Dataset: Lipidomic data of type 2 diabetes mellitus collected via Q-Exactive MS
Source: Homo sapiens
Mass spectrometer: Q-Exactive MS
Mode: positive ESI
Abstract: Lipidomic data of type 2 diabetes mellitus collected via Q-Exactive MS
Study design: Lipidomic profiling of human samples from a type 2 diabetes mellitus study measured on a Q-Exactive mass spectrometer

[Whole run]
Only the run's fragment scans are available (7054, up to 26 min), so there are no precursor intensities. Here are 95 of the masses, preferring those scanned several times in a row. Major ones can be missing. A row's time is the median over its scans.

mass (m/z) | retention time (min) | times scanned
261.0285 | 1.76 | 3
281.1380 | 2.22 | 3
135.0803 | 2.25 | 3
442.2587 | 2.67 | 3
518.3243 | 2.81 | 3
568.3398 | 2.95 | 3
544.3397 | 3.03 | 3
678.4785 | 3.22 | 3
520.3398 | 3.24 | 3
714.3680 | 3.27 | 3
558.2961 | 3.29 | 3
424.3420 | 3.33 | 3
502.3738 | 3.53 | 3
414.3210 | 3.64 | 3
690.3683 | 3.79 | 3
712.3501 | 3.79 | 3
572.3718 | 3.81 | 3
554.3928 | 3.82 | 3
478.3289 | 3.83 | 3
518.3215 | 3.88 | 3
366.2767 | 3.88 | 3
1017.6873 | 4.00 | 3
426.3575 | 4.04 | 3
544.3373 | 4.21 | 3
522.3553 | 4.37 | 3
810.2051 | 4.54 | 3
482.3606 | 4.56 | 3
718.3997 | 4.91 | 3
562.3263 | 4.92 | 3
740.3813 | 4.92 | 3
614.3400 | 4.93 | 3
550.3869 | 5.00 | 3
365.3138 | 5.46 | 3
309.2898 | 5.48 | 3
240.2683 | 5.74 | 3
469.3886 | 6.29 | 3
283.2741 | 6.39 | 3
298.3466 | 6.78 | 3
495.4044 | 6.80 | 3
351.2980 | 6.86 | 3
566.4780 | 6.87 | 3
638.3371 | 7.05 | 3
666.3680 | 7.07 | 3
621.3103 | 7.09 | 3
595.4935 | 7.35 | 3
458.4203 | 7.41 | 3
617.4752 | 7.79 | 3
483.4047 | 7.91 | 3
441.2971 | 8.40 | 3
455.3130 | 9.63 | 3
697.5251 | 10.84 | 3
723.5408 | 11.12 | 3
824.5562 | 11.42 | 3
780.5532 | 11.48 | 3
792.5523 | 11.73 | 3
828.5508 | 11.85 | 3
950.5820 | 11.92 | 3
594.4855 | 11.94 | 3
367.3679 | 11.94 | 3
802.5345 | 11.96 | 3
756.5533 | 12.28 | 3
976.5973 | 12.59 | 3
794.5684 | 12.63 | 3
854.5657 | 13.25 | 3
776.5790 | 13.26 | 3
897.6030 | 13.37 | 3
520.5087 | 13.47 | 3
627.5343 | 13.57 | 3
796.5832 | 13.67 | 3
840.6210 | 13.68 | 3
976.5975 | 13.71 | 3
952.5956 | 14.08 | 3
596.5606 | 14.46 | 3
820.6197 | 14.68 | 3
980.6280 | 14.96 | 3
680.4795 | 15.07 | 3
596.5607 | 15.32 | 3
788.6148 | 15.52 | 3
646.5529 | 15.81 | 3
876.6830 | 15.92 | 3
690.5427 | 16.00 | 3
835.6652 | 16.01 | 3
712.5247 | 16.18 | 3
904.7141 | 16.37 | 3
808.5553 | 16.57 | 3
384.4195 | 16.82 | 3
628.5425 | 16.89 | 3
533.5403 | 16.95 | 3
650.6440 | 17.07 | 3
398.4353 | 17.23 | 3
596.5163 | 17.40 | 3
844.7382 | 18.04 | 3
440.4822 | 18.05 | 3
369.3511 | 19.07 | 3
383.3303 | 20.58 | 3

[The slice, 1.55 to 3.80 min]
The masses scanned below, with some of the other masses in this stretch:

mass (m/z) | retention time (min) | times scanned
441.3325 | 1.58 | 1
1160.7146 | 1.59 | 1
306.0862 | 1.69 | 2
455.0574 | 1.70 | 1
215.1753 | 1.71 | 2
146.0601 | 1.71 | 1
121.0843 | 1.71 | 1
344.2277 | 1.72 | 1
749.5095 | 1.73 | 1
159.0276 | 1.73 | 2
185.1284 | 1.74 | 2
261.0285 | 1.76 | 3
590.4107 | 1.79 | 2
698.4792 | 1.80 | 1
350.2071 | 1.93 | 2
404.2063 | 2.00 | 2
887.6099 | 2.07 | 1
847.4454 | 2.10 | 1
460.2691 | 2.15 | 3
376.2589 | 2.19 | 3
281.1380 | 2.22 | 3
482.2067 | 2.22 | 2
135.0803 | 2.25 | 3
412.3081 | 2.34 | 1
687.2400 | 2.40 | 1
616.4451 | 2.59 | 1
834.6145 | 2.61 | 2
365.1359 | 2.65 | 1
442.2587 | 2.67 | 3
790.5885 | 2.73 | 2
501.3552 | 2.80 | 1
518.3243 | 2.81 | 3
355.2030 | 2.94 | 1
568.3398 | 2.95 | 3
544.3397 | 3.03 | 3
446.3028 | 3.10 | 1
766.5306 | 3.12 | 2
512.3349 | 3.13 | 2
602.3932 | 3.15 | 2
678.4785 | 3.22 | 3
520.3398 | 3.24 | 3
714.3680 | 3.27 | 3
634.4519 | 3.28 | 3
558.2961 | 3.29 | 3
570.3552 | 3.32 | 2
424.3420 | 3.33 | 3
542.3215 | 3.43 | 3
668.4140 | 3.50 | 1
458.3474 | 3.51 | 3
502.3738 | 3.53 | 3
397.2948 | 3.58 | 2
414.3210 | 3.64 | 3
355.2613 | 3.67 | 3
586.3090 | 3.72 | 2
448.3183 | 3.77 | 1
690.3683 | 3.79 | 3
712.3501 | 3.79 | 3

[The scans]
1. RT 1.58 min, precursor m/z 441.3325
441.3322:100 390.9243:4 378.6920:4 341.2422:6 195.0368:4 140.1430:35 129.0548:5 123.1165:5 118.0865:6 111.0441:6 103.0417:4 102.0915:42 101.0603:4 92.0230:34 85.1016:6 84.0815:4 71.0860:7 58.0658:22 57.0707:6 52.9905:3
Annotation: Peaks explained: 140.1430 C9H18N+, 102.0915 C5H12NO+. Ion formula probably C24H45N2O5+. Confidence 0.71.
Ranked candidates for C24H44N2O5 [M+H]+:
- CC1(C)CC(OC(=O)CCCCC(=O)OC2CC(C)(C)N(O)C(C)(C)C2)CC(C)(C)N1 (in silico), p=0.12
- other, p=0.88

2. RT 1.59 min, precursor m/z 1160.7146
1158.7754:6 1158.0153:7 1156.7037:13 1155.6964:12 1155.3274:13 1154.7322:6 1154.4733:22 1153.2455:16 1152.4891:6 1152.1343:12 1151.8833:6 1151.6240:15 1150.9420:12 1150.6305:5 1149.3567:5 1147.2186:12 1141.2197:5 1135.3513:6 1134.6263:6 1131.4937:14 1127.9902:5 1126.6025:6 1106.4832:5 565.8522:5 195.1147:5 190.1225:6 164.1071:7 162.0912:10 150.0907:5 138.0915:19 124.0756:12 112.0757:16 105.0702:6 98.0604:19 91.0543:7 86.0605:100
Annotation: Low-mass fragments fit 138.0915 C8H12NO+, 112.0757 C6H10NO+, 98.0604 C5H8NO+, 91.0543 C7H7+, 86.0605 C4H8NO+. No confident formula. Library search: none.

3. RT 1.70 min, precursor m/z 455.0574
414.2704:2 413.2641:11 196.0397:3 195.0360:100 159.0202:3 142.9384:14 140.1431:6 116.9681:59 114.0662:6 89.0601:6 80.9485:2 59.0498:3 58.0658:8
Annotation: Low-mass fragments fit 114.0662 C4H8N3O+, 89.0601 C4H9O2+, 58.0658 C3H8N+. No confident formula. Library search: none.

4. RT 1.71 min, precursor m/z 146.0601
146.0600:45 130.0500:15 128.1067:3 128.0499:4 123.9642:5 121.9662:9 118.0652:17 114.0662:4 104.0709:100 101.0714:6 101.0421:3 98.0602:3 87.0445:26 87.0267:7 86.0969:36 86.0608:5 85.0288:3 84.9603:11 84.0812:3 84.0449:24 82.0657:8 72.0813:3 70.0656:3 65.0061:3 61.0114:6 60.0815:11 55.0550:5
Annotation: Mass differences fit CO to 118.0652. Assigned ions: 128.0499 C9H6N+, 118.0652 C8H8N+. Ion formula probably C9H8NO+. Some main peaks are unassigned, so the spectrum may be mixed.

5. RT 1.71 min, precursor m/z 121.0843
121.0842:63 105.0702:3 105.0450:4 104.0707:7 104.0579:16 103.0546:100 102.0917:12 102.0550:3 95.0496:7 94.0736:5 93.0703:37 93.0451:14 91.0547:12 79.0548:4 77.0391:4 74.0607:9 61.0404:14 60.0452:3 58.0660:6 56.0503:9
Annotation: Ion formula probably C8H10N+. What was isolated is the M+1 isotope of that ion. Confidence 0.54.

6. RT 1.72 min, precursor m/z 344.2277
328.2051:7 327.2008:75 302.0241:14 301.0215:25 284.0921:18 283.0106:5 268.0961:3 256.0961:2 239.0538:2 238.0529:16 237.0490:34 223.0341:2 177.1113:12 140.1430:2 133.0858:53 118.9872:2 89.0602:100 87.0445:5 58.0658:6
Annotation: Composition C14H34NO8+; not identified further. This ion alone may not settle the call.

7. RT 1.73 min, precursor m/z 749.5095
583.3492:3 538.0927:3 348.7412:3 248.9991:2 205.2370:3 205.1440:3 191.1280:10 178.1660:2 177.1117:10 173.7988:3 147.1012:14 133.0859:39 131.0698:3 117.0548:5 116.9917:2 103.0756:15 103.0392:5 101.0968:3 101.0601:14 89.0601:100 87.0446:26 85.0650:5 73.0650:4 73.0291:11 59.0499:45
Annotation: Low-mass fragments fit 133.0859 C6H13O3+, 103.0756 C5H11O2+, 89.0601 C4H9O2+, 87.0446 C4H7O2+, 59.0499 C3H7O+. Commonly read as 133.0859 (polyethylene glycol unit), 89.0601 (polyethylene glycol unit), though other structures fit. No confident formula. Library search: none.

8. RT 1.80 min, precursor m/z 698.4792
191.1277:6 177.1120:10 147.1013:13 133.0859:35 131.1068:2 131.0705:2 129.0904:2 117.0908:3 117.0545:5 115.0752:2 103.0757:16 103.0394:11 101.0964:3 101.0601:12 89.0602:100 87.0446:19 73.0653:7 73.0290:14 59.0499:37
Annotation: Low-mass fragments fit 133.0859 C6H13O3+, 103.0757 C5H11O2+, 89.0602 C4H9O2+, 87.0446 C4H7O2+, 73.0290 C3H5O2+. Commonly read as 133.0859 (polyethylene glycol unit), 89.0602 (polyethylene glycol unit), though other structures fit. No confident formula. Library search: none.

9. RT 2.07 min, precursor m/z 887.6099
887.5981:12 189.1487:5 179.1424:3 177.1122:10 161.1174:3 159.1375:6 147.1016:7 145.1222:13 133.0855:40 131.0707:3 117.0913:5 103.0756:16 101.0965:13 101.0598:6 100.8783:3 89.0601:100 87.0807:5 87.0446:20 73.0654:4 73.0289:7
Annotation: Low-mass fragments fit 147.1016 C7H15O3+, 103.0756 C5H11O2+, 101.0965 C6H13O+, 89.0601 C4H9O2+, 87.0446 C4H7O2+. Commonly read as 89.0601 (polyethylene glycol unit), though other structures fit. No confident formula. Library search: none.

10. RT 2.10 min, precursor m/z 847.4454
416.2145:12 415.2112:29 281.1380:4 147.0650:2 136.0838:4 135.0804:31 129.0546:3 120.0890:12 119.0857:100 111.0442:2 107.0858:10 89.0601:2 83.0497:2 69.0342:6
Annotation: Low-mass fragments fit 135.0804 C9H11O+, 119.0857 C9H11+, 107.0858 C8H11+, 69.0342 C4H5O+. No confident formula. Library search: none.

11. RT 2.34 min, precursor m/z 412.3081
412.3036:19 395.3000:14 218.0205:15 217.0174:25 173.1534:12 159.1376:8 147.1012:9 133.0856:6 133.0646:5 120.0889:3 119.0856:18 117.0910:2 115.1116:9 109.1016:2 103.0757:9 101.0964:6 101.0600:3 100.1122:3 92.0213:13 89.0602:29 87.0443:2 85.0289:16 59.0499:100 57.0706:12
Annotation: Low-mass fragments fit 119.0856 C9H11+, 115.1116 C7H15O+, 89.0602 C4H9O2+, 85.0289 C4H5O2+, 57.0706 C4H9+. Commonly read as 89.0602 (polyethylene glycol unit), though other structures fit. No confident formula. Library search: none.

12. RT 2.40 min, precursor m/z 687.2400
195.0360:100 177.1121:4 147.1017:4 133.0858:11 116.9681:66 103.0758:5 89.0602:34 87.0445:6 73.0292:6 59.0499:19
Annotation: Low-mass fragments fit 103.0758 C5H11O2+, 89.0602 C4H9O2+, 87.0445 C4H7O2+, 73.0292 C3H5O2+. Commonly read as 89.0602 (polyethylene glycol unit), though other structures fit. No confident formula. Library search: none.

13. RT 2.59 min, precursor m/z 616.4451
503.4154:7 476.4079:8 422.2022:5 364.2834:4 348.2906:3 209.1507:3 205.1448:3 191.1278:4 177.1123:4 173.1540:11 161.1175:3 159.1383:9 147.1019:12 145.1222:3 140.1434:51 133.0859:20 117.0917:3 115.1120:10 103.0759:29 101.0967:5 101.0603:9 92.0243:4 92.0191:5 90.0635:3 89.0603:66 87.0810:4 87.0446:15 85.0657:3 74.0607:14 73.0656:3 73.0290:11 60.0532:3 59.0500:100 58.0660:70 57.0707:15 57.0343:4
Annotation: Low-mass fragments fit 140.1434 C9H18N+, 133.0859 C6H13O3+, 103.0759 C5H11O2+, 89.0603 C4H9O2+, 87.0446 C4H7O2+. Commonly read as 133.0859 (polyethylene glycol unit), 89.0603 (polyethylene glycol unit), though other structures fit. No confident formula. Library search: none.

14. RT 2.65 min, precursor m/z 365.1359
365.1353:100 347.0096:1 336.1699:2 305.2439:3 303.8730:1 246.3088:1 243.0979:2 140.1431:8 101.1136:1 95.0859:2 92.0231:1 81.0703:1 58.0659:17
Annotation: Composition C20H22NaO5+; not identified further. This ion alone may not settle the call.

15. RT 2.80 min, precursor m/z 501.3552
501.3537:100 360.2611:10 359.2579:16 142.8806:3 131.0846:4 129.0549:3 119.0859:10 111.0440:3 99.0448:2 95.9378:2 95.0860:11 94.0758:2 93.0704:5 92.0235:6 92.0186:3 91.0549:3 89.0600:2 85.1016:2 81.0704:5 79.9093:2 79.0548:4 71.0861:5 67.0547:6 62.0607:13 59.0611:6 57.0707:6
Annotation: Low-mass fragments fit 119.0859 C9H11+, 95.0860 C7H11+, 67.0547 C5H7+, 62.0607 C2H8NO+, 59.0611 C2H7N2+. No confident formula. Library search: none.

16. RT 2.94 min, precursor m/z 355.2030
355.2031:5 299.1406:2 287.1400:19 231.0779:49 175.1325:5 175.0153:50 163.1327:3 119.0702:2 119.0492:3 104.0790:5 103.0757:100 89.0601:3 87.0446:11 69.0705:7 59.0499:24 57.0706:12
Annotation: Low-mass fragments fit 103.0757 C5H11O2+, 87.0446 C4H7O2+, 69.0705 C5H9+, 57.0706 C4H9+. Candidate ion formulas, none certain: C19H32O4P+ 0.24. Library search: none.

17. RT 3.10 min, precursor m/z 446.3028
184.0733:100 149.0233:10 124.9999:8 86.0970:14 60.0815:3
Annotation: Low-mass fragments fit 149.0233 C8H5O3+, 86.0970 C5H12N+. No confident formula. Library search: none.

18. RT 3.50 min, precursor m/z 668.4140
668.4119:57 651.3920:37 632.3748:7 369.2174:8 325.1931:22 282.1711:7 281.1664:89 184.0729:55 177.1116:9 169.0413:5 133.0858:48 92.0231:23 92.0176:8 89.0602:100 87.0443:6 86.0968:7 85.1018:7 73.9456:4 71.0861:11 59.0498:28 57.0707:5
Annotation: Low-mass fragments fit 133.0858 C6H13O3+, 89.0602 C4H9O2+, 85.1018 C6H13+, 71.0861 C5H11+, 59.0498 C3H7O+. Commonly read as 133.0858 (polyethylene glycol unit), 89.0602 (polyethylene glycol unit), though other structures fit. No confident formula. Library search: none.

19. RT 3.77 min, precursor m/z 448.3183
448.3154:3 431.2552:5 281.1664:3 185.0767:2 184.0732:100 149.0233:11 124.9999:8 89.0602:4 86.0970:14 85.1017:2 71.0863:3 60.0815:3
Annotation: Assigned ions: 184.0732 C5H15NO4P+, 124.9999 C2H6O4P+, 86.0970 C5H12N+. Ion formula probably C23H47NO5P+. Confidence 0.74.

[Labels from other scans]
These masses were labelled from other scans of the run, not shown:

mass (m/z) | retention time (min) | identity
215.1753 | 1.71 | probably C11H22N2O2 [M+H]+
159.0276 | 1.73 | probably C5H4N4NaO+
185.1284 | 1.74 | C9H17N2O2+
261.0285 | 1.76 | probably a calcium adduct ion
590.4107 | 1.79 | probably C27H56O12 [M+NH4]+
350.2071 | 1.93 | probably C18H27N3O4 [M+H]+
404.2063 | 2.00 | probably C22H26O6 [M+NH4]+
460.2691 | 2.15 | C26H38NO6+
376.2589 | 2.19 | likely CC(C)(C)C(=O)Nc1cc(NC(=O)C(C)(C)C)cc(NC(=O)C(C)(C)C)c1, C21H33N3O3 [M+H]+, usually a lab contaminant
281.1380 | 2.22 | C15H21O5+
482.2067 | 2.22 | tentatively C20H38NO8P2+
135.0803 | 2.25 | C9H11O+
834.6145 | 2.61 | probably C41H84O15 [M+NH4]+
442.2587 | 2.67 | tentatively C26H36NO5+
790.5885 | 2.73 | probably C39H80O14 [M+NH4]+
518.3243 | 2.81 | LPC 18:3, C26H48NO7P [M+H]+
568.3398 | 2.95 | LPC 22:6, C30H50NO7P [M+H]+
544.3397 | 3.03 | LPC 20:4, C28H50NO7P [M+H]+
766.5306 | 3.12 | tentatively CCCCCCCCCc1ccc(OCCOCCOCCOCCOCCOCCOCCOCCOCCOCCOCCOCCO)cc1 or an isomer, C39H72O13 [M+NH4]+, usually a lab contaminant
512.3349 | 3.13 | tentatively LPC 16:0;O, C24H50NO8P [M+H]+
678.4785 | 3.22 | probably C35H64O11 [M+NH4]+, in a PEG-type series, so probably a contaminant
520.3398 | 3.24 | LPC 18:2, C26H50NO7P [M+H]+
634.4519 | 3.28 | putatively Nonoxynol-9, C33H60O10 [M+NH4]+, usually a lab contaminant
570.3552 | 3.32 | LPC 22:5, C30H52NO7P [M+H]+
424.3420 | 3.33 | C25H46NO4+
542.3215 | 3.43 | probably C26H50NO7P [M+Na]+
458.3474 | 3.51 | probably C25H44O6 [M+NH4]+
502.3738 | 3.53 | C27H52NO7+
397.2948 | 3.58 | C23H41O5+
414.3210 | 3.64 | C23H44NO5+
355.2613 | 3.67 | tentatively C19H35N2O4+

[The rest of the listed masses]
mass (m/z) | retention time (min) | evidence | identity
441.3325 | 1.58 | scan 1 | tentatively C24H45N2O5+
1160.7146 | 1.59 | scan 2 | no label
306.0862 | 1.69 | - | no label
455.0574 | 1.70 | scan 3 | no label
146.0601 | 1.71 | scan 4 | tentatively C9H8NO+ (the spectrum may be mixed)
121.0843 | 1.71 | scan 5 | perhaps an isotope peak of C8H10N+
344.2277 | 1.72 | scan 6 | probably C14H34NO8+
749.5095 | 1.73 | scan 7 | no label
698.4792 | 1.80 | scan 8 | no label
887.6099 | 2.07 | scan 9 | no label
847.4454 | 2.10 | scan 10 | no label
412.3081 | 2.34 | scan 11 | no label
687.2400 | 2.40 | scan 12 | no label
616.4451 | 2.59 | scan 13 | no label
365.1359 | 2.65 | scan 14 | probably C20H22NaO5+
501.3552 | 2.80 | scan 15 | no label
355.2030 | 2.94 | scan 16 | no label
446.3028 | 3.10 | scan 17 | no label
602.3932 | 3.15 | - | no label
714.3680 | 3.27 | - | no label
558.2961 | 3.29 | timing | probably [M+K]+ of the molecule that gives 520.3398 (LPC 18:2)
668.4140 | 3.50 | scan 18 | no label
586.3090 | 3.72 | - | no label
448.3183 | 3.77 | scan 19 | tentatively C23H47NO5P+
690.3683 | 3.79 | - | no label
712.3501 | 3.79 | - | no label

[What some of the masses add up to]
- At 3.24 min, 2 masses probably come from one molecule, LPC 18:2 (C26H50NO7P): 520.3398 [M+H]+ and 558.2961 [M+K]+.